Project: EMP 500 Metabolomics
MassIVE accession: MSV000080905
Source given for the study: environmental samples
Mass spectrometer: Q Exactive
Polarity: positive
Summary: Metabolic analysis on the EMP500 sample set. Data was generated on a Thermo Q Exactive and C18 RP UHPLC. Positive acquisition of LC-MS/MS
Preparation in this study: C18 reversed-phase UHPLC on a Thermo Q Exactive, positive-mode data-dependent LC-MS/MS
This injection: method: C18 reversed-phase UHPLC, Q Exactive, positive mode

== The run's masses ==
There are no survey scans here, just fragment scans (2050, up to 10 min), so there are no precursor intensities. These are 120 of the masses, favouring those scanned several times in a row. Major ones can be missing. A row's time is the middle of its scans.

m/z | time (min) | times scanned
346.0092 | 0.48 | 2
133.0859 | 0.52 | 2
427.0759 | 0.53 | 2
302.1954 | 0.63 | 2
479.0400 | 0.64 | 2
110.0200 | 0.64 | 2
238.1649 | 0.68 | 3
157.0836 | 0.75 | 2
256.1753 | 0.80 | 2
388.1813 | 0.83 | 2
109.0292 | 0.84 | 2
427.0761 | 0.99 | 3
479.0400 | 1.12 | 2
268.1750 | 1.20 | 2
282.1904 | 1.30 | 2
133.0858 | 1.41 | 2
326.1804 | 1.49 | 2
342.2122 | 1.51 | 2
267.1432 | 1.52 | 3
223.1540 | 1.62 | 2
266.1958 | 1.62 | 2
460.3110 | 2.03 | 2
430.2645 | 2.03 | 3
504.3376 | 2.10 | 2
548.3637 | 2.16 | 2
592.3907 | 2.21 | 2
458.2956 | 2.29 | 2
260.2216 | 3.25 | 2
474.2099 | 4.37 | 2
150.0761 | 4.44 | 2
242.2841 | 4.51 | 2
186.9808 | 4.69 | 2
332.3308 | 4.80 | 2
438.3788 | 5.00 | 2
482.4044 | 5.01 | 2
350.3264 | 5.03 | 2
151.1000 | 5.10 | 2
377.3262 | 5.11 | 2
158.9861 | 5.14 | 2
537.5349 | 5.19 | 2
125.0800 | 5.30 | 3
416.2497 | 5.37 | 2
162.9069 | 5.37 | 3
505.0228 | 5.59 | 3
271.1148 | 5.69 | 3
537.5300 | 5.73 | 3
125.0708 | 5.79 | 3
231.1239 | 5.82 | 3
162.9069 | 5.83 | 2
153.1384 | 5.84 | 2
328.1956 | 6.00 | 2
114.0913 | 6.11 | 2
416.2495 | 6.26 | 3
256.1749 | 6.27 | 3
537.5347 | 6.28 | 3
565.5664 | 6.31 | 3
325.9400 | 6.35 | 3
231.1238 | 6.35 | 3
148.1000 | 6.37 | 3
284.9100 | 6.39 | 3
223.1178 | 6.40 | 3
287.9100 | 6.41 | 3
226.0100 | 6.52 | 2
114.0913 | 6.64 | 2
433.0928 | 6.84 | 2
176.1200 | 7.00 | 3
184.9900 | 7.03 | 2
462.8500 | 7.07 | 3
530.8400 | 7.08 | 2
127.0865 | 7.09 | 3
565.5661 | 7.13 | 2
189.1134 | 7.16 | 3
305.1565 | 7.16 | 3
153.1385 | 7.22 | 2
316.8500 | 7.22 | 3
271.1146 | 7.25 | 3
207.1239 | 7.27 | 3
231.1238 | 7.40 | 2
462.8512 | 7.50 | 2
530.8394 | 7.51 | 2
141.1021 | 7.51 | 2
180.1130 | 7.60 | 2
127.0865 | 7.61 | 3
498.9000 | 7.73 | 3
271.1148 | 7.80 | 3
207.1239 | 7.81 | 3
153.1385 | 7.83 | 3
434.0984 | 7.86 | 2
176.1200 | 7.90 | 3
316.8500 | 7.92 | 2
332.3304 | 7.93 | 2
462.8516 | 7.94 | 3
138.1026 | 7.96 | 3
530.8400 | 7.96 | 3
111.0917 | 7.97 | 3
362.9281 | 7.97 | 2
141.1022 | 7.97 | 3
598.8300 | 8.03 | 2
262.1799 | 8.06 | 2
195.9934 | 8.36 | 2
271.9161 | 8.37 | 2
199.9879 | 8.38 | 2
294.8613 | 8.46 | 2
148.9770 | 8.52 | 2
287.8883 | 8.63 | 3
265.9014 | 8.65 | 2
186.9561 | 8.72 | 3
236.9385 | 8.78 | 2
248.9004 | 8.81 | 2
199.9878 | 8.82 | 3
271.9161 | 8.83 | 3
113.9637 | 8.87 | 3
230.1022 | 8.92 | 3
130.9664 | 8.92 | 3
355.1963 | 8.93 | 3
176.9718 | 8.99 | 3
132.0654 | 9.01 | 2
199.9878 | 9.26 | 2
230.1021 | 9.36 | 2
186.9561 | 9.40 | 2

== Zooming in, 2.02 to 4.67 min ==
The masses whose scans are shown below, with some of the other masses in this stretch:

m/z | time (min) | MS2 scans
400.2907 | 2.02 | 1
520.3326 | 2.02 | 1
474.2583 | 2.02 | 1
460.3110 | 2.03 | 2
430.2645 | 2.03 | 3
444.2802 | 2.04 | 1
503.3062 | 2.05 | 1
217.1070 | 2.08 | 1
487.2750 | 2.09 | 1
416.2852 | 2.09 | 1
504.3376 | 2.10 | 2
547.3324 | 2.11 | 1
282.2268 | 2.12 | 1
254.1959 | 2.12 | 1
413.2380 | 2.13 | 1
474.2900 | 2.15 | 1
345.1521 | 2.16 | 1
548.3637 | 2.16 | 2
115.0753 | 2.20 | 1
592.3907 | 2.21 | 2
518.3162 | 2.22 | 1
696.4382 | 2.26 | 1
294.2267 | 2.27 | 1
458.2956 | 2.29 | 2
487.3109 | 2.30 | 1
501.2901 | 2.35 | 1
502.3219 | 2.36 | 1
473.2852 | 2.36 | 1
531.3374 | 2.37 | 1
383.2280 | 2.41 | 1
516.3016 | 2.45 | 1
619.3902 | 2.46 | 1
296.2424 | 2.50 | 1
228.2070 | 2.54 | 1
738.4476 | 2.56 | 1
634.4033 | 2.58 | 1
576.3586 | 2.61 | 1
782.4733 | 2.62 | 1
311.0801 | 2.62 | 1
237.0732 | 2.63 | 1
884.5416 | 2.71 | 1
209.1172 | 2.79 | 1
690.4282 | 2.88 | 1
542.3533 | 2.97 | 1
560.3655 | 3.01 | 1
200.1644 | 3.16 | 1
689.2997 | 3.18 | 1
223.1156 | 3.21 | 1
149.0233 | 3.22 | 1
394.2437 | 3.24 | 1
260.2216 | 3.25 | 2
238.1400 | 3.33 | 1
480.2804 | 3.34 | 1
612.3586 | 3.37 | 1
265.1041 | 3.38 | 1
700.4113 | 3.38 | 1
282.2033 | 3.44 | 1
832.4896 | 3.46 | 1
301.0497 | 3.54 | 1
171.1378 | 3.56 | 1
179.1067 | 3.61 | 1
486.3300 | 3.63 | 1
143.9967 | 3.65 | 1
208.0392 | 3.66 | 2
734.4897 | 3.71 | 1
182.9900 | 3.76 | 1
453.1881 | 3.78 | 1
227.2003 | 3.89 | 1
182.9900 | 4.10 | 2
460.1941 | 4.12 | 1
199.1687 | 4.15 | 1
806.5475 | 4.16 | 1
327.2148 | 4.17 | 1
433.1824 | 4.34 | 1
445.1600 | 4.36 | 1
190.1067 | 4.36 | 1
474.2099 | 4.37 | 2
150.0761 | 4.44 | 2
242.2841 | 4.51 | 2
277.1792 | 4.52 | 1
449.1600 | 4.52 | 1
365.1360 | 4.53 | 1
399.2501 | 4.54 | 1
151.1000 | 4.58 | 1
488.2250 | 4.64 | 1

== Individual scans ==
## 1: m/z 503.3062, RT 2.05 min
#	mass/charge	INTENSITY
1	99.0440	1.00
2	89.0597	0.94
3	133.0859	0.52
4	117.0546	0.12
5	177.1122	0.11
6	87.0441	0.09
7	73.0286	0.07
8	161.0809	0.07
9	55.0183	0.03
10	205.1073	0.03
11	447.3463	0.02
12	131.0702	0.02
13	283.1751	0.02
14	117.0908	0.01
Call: Likely undecaethylene glycol, OCCOCCOCCOCCOCCOCCOCCOCCOCCOCCOCCO (C22H46O12, [M+H]+). Likely class: Organooxygen compounds.
Assigned peaks: 177.1122: C8H17O4+ (piece *CCOCCOCCOCCO); 161.0809: C7H13O4+; 117.0546: C5H9O3+; 99.0440: C5H7O2+; 89.0597: C4H9O2+ (piece *CCOCCO); 87.0441: C4H7O2+; 73.0286: C3H5O2+
Possible structures for C22H46O12 [M+H]+ (probability): undecaethylene glycol, OCCOCCOCCOCCOCCOCCOCCOCCOCCOCCOCCO (0.89); not listed (0.11)

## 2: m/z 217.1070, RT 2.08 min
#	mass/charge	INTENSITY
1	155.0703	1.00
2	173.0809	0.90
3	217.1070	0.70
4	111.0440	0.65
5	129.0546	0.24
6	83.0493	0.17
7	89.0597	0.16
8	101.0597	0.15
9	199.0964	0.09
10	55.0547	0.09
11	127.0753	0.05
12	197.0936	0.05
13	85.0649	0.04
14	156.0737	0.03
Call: [M+H]+ of C10H16O5; best candidate, uncertain: Lactone G (AA-DEG), O=C1CCCCC(=O)OCCOCCO1.
Assigned peaks: 217.1070: C10H17O5+ (precursor); 199.0964: C10H15O4+ (H2O lost); 173.0809: C8H13O4+ (C2H4O lost); 155.0703: C8H11O3+ (C2H6O2 lost); 129.0546: C6H9O3+ (C4H8O2 lost); 127.0753: C7H11O2+ (C3H6O3 lost); 111.0440: C6H7O2+; 101.0597: C5H9O2+; 89.0597: C4H9O2+; 83.0493: C5H7O+; 55.0547: C4H7+
Possible structures for C10H16O5 [M+H]+ (probability): Lactone G (AA-DEG), O=C1CCCCC(=O)OCCOCCO1 (0.63); not listed (0.37)

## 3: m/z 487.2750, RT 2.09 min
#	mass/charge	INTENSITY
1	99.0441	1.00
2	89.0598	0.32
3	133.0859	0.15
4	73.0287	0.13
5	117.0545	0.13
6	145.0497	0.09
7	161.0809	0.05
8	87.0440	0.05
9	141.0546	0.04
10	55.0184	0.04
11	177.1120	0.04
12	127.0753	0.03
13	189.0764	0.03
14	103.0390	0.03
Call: Ion formula probably C21H43O12+. Another ion of the same compound would help confirm this.
Assigned peaks: 177.1120: C8H17O4+; 161.0809: C7H13O4+; 145.0497: C6H9O4+; 141.0546: C7H9O3+; 117.0545: C5H9O3+; 99.0441: C5H7O2+; 89.0598: C4H9O2+; 87.0440: C4H7O2+; 73.0287: C3H5O2+; 55.0184: C3H3O+

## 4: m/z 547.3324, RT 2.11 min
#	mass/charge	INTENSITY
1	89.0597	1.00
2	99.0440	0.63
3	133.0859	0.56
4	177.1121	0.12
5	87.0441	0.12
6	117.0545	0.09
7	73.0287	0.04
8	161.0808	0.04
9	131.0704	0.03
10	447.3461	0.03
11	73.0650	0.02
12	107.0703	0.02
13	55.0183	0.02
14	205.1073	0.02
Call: Likely dodecaethylene glycol, OCCOCCOCCOCCOCCOCCOCCOCCOCCOCCOCCOCCO (C24H50O13, [M+H]+). Likely class: Organooxygen compounds.
Assigned peaks: 177.1121: C8H17O4+ (piece *CCOCCOCCOCCO); 161.0808: C7H13O4+; 117.0545: C5H9O3+; 99.0440: C5H7O2+; 89.0597: C4H9O2+ (piece *CCOCCO); 87.0441: C4H7O2+; 73.0287: C3H5O2+
Possible structures for C24H50O13 [M+H]+ (probability): dodecaethylene glycol, OCCOCCOCCOCCOCCOCCOCCOCCOCCOCCOCCOCCO (0.80); not listed (0.20)

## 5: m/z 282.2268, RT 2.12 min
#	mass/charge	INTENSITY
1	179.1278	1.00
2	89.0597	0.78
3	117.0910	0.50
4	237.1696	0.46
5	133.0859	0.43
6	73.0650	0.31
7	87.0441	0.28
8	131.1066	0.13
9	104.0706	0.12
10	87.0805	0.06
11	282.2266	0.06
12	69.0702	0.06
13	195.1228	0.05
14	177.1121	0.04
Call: Ion C13H32NO5+, likely [M+NH4]+ of C13H28O5; structure open. A better scan would help confirm this.
Assigned peaks: 282.2266: C13H32NO5+ (precursor); 237.1696: C11H25O5+ (C2H7N lost); 195.1228: C8H19O5+ (C5H13N lost); 179.1278: C8H19O4+; 131.1066: C7H15O2+; 117.0910: C6H13O2+; 89.0597: C4H9O2+; 87.0805: C5H11O+; 87.0441: C4H7O2+; 73.0650: C4H9O+; 69.0702: C5H9+

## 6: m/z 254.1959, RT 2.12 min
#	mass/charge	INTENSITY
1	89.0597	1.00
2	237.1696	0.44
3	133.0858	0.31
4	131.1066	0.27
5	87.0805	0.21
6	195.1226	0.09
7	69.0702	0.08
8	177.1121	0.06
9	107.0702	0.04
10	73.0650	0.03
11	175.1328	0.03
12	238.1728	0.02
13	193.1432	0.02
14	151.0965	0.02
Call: Likely 2-[2-[2-(2-propoxyethoxy)ethoxy]ethoxy]ethanol, CCCOCCOCCOCCOCCO (C11H24O5, [M+NH4]+). Likely class: Organooxygen compounds.
Assigned peaks: 237.1696: C11H25O5+ (NH3 lost); 195.1226: C8H19O5+ (piece *OCCOCCOCCOCCO); 177.1121: C8H17O4+ (piece *CCOCCOCCOCCO); 131.1066: C7H15O2+ (piece *CCOCCOCCC); 89.0597: C4H9O2+ (piece *CCOCCO); 87.0805: C5H11O+ (piece *CCOCCC); 69.0702: C5H9+
Possible structures for C11H24O5 [M+NH4]+ (probability): 2-[2-[2-(2-propoxyethoxy)ethoxy]ethoxy]ethanol, CCCOCCOCCOCCOCCO (0.74); not listed (0.26)

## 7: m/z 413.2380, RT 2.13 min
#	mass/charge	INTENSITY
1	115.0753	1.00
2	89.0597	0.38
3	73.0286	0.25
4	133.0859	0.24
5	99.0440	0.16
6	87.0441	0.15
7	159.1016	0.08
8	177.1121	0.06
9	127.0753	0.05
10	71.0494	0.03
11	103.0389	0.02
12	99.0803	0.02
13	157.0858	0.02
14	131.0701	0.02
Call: Ion C18H37O10+, likely [M+H]+ of C18H36O10; structure open.
Assigned peaks: 177.1121: C8H17O4+; 159.1016: C8H15O3+; 127.0753: C7H11O2+; 115.0753: C6H11O2+; 99.0440: C5H7O2+; 89.0597: C4H9O2+; 87.0441: C4H7O2+; 73.0286: C3H5O2+

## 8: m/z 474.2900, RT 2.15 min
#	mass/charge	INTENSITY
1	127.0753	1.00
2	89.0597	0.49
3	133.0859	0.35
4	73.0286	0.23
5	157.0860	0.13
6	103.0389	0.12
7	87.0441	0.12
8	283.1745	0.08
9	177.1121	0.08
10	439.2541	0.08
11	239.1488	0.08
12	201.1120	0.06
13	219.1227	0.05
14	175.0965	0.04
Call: Ion C20H44NO11+, likely [M+NH4]+ of C20H40O11; structure open. A better scan would help confirm this.
Assigned peaks: 439.2541: C20H39O10+ (H2O + NH3 lost); 283.1745: C12H27O7+; 239.1488: C10H23O6+; 219.1227: C10H19O5+; 201.1120: C10H17O4+; 177.1121: C8H17O4+; 157.0860: C8H13O3+; 127.0753: C7H11O2+; 103.0389: C4H7O3+; 89.0597: C4H9O2+; 87.0441: C4H7O2+; 73.0286: C3H5O2+
Possible structures for C20H40O11 [M+NH4]+ (probability): CC(=O)OCCOCCOCCOCCOCCOCCOCCOCCOCCO (in silico) (0.18); not listed (0.82)

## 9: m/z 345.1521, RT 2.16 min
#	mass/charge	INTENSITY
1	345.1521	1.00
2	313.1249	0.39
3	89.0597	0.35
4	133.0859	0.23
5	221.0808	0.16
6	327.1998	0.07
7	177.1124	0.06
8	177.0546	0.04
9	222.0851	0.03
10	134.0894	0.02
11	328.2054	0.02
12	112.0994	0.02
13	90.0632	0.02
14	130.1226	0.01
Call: Ion formula probably C14H26NaO8+.
Assigned peaks: 345.1521: C14H26NaO8+ (precursor); 313.1249: C13H22NaO7+ (CH4O lost); 221.0808: C12H13O4+; 177.1124: C8H17O4+; 177.0546: C10H9O3+; 89.0597: C4H9O2+

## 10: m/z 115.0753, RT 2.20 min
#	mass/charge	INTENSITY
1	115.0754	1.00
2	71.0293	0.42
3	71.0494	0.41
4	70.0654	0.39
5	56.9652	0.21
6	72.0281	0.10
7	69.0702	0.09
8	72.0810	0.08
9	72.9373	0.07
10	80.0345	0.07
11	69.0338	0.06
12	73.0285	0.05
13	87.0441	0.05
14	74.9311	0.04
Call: Losses from the precursor: C2H4 to 87.0441, CH2O2 to 69.0702, C2H6O to 69.0338. Small ions: 87.0441 C4H7O2+, 71.0494 C4H7O+, 70.0654 C4H8N+, 69.0702 C5H9+, 69.0338 C4H5O+. Commonly read as 70.0654 (proline immonium), though other structures fit.

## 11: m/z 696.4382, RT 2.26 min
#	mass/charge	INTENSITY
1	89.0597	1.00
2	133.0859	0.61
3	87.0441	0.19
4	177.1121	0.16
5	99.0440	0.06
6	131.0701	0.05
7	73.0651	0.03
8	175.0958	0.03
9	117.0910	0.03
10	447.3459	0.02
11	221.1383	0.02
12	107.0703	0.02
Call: Likely HO-PEG15-OH, OCCOCCOCCOCCOCCOCCOCCOCCOCCOCCOCCOCCOCCOCCOCCO (C30H62O16, [M+NH4]+). Likely class: Organooxygen compounds.
Assigned peaks: 177.1121: C8H17O4+ (piece *CCOCCOCCOCCO); 131.0701: C6H11O3+; 99.0440: C5H7O2+; 89.0597: C4H9O2+ (piece *CCOCCO); 87.0441: C4H7O2+
Possible structures for C30H62O16 [M+NH4]+ (probability): HO-PEG15-OH, OCCOCCOCCOCCOCCOCCOCCOCCOCCOCCOCCOCCOCCOCCOCCO (0.89); not listed (0.11)

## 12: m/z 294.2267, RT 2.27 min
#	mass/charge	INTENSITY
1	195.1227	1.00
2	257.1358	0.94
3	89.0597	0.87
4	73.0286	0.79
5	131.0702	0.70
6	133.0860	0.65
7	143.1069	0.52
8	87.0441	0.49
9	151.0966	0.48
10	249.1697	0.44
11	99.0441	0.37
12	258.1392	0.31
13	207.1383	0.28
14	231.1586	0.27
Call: Ion C14H32NO5+, likely [M+NH4]+ of C14H28O5; structure open. A better scan would help confirm this.
Assigned peaks: 249.1697: C12H25O5+ (C2H7N lost); 231.1586: C12H23O4+; 195.1227: C8H19O5+ (C6H13N lost); 151.0966: C6H15O4+; 143.1069: C8H15O2+; 131.0702: C6H11O3+; 99.0441: C5H7O2+; 89.0597: C4H9O2+; 87.0441: C4H7O2+; 73.0286: C3H5O2+
Possible structures for C14H28O5 [M+NH4]+ (probability): 2-[2-[2-(2-cyclohexyloxyethoxy)ethoxy]ethoxy]ethanol, OCCOCCOCCOCCOC1CCCCC1 (0.24); not listed (0.76)

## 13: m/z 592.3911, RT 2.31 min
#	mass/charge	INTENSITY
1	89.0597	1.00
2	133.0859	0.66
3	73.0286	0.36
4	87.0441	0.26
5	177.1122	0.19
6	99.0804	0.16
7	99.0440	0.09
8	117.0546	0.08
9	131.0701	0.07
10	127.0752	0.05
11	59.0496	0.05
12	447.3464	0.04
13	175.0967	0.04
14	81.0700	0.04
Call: Tentatively OCCOCCOCCOCCOCCOCCCCOCCOCCOCCOCCOCCOCCO or a related isomer (C26H54O13, [M+NH4]+). Likely class: Organooxygen compounds.
Assigned peaks: 177.1122: C8H17O4+; 131.0701: C6H11O3+; 127.0752: C7H11O2+; 117.0546: C5H9O3+; 99.0804: C6H11O+; 99.0440: C5H7O2+; 89.0597: C4H9O2+; 87.0441: C4H7O2+; 73.0286: C3H5O2+; 59.0496: C3H7O+

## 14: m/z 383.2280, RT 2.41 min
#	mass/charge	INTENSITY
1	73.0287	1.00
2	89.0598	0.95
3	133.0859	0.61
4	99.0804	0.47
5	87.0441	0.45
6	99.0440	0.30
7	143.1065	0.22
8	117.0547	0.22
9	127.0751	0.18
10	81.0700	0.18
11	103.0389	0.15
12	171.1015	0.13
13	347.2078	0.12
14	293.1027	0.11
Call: Losses from the precursor: 2 H2O to 347.2078. Ranked ion formulas (unconfirmed): C17H35O9+, score 0.77. Top candidate: [M+H]+ of C17H34O9. If C17H35O9+: fragments: 347.2078 C17H31O7+, 171.1015 C9H15O3+, 143.1065 C8H15O2+, 127.0751 C7H11O2+, 117.0547 C5H9O3+, 103.0389 C4H7O3+, 99.0804 C6H11O+, 99.0440 C5H7O2+, 89.0598 C4H9O2+, 87.0441 C4H7O2+, 81.0700 C6H9+, 73.0287 C3H5O2+.

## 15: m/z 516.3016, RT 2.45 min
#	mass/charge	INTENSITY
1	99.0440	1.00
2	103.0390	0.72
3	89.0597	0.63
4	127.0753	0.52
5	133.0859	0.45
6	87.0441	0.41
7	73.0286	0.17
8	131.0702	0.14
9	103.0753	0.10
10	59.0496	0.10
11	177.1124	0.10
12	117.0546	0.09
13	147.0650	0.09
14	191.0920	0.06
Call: Ion formula probably C22H46NO12+.
Assigned peaks: 191.0920: C8H15O5+; 177.1124: C8H17O4+; 147.0650: C6H11O4+; 131.0702: C6H11O3+; 127.0753: C7H11O2+; 117.0546: C5H9O3+; 103.0753: C5H11O2+; 103.0390: C4H7O3+; 99.0440: C5H7O2+; 89.0597: C4H9O2+; 87.0441: C4H7O2+; 73.0286: C3H5O2+; 59.0496: C3H7O+

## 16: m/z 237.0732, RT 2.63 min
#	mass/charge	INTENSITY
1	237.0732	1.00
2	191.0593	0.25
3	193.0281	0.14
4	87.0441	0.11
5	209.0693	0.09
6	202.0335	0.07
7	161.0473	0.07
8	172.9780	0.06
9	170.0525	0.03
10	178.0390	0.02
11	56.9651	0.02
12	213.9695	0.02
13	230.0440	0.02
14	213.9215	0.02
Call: Ion formula probably C10H14NaO5+. Another ion of the same compound would help confirm this.

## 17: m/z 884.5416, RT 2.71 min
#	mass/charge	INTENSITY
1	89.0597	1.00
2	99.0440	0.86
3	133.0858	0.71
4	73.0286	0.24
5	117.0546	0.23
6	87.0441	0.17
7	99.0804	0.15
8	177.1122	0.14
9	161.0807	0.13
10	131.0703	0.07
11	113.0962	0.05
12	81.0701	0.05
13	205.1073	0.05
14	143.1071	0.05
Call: Small ions: 131.0703 C6H11O3+, 117.0546 C5H9O3+, 113.0962 C7H13O+, 99.0804 C6H11O+, 99.0440 C5H7O2+, 89.0597 C4H9O2+, 87.0441 C4H7O2+, 73.0286 C3H5O2+. Commonly read as 89.0597 (polyethylene glycol unit), though other structures fit.

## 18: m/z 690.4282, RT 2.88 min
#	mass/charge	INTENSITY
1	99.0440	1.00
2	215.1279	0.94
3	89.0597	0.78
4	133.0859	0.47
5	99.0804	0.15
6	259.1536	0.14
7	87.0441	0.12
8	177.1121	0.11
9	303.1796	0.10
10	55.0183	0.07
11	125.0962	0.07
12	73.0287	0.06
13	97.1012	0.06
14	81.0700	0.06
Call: Ion formula probably C31H64NO15+. A better scan would help confirm this.
Assigned peaks: 303.1796: C15H27O6+; 259.1536: C13H23O5+; 215.1279: C11H19O4+; 177.1121: C8H17O4+; 125.0962: C8H13O+; 99.0804: C6H11O+; 99.0440: C5H7O2+; 97.1012: C7H13+; 89.0597: C4H9O2+; 87.0441: C4H7O2+; 81.0700: C6H9+; 73.0287: C3H5O2+; 55.0183: C3H3O+
Possible structures for C31H60O15 [M+NH4]+ (probability): C#CCOCCOCCOCCOCCOCCOCCOCCOCCOCCOCCOCCOCCOCCOCCO (0.10); C=CC(=O)OCCOCCOCCOCCOCCOCCOCCOCCOCCOCCOCCOCCOCCOCC (0.03); not listed (0.87)

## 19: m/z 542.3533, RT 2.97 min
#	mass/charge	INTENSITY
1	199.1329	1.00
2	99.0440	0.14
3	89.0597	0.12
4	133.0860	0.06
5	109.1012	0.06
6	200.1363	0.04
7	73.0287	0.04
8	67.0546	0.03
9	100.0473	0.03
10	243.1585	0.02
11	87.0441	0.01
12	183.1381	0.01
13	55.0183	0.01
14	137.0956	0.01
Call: Ion C25H52NO11+, likely [M+NH4]+ of C25H48O11; structure open.
Assigned peaks: 199.1329: C11H19O3+; 109.1012: C8H13+; 99.0440: C5H7O2+; 89.0597: C4H9O2+; 73.0287: C3H5O2+

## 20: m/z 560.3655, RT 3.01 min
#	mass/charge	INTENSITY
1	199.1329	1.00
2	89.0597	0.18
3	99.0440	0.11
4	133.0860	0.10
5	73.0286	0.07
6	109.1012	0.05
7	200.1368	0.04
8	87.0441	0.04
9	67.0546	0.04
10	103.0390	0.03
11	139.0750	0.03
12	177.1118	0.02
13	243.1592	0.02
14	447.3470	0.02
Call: Small ions: 109.1012 C8H13+, 99.0440 C5H7O2+, 89.0597 C4H9O2+, 73.0286 C3H5O2+. Commonly read as 89.0597 (polyethylene glycol unit), though other structures fit. Ranked ion formulas (unconfirmed): C25H54NO12+, score 0.13.

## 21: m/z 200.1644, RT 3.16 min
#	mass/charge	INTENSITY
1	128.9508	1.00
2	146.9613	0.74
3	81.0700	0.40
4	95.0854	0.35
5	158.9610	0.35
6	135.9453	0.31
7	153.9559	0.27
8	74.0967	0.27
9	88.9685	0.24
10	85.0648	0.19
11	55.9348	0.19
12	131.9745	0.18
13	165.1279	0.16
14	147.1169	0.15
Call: Ion formula probably C11H22NO2+. Much of the strong signal is not assigned to this ion.

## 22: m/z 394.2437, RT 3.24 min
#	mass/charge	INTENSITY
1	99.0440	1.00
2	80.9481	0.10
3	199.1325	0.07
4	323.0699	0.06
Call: Ion formula probably C18H36NO8+.
Assigned peaks: 199.1325: C11H19O3+; 99.0440: C5H7O2+

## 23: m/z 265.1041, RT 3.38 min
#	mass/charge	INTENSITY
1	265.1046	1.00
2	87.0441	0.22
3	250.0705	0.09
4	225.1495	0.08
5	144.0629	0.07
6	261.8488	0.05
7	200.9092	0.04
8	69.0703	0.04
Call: Small ions: 87.0441 C4H7O2+, 69.0703 C5H9+.

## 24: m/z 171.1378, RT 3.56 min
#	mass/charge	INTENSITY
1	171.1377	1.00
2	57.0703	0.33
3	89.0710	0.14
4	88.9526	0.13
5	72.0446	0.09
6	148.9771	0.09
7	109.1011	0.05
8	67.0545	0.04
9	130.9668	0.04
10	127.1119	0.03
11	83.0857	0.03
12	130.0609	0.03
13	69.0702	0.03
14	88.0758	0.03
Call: The ion is C10H19O2+. A better scan would help confirm this.

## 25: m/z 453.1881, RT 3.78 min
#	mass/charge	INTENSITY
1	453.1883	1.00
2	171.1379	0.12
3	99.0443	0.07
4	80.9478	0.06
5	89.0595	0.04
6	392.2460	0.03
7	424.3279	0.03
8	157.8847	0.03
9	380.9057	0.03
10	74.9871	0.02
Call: Ion C24H30NaO7+, likely [M+Na]+ of C24H30O7; structure open. A better scan would help confirm this.
Assigned peaks: 453.1883: C24H30NaO7+ (precursor); 171.1379: C10H19O2+; 99.0443: C5H7O2+

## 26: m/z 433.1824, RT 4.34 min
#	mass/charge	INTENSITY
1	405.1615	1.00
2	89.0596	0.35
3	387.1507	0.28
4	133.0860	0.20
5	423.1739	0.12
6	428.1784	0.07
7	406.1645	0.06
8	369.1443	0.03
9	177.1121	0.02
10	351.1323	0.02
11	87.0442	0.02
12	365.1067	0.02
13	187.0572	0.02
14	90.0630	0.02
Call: Small ions: 89.0596 C4H9O2+. Commonly read as 89.0596 (polyethylene glycol unit), though other structures fit. Ranked ion formulas (unconfirmed): C18H29N2O10+, score 0.10.

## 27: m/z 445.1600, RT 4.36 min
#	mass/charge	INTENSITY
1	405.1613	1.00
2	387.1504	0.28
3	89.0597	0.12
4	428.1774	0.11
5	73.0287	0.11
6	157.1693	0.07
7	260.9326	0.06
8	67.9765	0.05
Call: Small ions: 157.1693 C9H21N2+, 89.0597 C4H9O2+, 73.0287 C3H5O2+.

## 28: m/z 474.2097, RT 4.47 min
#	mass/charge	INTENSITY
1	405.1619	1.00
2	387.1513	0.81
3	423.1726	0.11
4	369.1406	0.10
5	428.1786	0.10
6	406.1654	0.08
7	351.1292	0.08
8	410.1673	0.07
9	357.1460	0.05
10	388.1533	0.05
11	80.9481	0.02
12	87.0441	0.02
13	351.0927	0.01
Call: Ranked ion formulas (unconfirmed): C18H37NO11P+, score 0.16.

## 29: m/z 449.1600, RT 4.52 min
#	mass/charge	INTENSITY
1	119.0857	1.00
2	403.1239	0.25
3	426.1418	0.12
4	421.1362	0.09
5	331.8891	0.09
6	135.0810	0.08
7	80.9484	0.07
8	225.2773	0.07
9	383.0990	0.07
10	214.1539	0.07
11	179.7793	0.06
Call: Small ions: 135.0810 C9H11O+, 119.0857 C9H11+. Ranked ion formulas (unconfirmed): C26H25O7+, score 0.10.

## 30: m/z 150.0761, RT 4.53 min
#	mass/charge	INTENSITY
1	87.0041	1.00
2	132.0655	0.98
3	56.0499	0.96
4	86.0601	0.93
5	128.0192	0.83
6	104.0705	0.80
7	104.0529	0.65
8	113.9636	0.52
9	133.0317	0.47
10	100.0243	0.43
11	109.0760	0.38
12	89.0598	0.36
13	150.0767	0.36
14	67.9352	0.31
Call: Ion C5H12NO4+, likely [M+H]+ of C5H11NO4; structure open.

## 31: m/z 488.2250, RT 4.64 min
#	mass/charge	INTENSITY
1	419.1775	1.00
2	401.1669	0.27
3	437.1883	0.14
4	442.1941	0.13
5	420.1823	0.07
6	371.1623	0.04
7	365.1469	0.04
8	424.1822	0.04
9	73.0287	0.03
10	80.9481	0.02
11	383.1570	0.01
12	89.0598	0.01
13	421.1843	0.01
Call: Ranked ion formulas (unconfirmed): C19H39NO11P+, score 0.17.

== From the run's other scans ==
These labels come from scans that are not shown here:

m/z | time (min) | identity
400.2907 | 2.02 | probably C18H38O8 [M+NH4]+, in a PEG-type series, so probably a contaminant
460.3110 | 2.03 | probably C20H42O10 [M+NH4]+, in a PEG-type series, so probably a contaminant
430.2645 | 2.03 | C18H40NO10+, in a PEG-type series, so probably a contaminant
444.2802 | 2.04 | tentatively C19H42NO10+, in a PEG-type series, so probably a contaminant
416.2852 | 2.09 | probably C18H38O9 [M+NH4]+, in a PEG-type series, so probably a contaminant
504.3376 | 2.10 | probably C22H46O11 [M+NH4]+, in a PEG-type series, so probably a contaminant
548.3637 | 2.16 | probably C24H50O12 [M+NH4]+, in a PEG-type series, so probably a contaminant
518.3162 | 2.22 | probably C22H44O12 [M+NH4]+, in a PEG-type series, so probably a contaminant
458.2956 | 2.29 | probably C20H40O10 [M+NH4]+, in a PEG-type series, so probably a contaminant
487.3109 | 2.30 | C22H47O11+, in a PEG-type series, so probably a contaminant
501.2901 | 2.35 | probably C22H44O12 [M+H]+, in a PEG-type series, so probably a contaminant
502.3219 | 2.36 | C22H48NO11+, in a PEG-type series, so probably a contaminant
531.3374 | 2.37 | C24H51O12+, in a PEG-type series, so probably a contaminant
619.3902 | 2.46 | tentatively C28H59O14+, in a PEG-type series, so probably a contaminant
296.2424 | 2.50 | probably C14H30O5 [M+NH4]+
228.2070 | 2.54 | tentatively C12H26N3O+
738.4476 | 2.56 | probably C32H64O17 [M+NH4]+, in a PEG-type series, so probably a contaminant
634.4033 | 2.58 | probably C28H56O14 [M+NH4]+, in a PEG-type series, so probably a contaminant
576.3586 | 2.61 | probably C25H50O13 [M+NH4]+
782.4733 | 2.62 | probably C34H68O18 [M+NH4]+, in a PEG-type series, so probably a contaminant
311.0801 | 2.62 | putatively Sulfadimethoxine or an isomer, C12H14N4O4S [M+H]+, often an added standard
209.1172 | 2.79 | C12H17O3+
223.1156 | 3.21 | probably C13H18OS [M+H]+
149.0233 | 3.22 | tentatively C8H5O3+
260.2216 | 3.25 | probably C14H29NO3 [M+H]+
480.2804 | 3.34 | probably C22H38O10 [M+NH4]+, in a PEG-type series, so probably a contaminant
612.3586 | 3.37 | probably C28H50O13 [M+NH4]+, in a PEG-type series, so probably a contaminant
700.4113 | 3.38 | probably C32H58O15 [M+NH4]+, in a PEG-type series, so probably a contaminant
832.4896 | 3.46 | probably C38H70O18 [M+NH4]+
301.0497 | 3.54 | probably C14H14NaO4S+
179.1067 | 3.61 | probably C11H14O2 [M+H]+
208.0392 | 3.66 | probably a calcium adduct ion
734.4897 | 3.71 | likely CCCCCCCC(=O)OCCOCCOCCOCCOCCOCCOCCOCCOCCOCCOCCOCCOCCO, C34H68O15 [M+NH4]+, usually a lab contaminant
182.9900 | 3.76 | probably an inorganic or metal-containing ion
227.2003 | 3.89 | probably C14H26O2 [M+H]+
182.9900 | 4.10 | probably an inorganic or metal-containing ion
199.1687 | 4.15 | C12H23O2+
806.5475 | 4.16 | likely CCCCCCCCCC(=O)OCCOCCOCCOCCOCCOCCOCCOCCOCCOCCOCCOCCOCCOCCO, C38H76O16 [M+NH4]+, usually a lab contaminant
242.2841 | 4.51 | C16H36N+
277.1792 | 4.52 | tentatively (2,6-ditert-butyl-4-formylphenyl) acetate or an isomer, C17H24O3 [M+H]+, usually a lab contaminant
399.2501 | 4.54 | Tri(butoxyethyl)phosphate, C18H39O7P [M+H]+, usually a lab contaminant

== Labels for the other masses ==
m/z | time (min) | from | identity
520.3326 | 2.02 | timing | probably [M+NH4]+ of the molecule that gives 503.3062 (likely undecaethylene glycol), usually a lab contaminant
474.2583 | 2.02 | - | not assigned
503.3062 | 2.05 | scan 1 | likely undecaethylene glycol, C22H46O12 [M+H]+, usually a lab contaminant
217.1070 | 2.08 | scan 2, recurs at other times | tentatively Lactone G (AA-DEG), C10H16O5 [M+H]+, usually a lab contaminant (perhaps background, or a peak's tail)
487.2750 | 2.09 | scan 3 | tentatively C21H43O12+
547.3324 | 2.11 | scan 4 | likely dodecaethylene glycol, C24H50O13 [M+H]+, usually a lab contaminant
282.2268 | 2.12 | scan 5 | probably C13H28O5 [M+NH4]+
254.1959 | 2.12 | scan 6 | likely 2-[2-[2-(2-propoxyethoxy)ethoxy]ethoxy]ethanol, C11H24O5 [M+NH4]+, usually a lab contaminant
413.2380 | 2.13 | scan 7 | probably C18H36O10 [M+H]+, in a PEG-type series, so probably a contaminant
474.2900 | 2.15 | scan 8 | probably C20H40O11 [M+NH4]+, in a PEG-type series, so probably a contaminant
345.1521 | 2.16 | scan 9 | tentatively C14H26NaO8+
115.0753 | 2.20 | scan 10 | not assigned
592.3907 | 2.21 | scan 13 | tentatively OCCOCCOCCOCCOCCOCCCCOCCOCCOCCOCCOCCOCCO or an isomer, C26H54O13 [M+NH4]+, usually a lab contaminant
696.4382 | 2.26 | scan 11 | likely HO-PEG15-OH, C30H62O16 [M+NH4]+, usually a lab contaminant
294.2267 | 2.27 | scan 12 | probably C14H28O5 [M+NH4]+
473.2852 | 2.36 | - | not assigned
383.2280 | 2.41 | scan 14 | not assigned
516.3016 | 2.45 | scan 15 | tentatively C22H46NO12+
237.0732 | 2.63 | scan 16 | tentatively C10H14NaO5+
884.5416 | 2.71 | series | probably an ethoxylated polymer, in a series 44.026 Da apart in neutral mass
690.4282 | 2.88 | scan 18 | tentatively C31H64NO15+, in a PEG-type series, so probably a contaminant
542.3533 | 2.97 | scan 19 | probably C25H48O11 [M+NH4]+
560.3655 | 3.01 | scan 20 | not assigned
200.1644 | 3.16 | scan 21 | tentatively C11H22NO2+ (the spectrum may be mixed)
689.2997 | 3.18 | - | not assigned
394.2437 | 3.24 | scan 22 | tentatively C18H36NO8+
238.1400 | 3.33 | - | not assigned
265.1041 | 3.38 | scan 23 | not assigned
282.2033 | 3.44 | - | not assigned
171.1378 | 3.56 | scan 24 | probably C10H19O2+
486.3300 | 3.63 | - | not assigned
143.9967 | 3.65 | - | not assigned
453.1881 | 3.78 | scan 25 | probably C24H30O7 [M+Na]+
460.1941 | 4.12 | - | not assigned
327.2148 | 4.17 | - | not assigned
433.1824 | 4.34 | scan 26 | not assigned
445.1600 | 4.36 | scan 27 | not assigned
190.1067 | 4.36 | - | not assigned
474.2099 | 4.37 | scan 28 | not assigned
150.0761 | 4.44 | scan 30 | probably C5H11NO4 [M+H]+
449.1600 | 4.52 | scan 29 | not assigned
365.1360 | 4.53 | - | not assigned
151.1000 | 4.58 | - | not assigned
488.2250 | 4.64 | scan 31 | not assigned

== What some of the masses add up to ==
- At 2.05 min, 2 masses probably come from one molecule, likely undecaethylene glycol (C22H46O12), usually a lab contaminant: 503.3062 [M+H]+ and 520.3326 [M+NH4]+.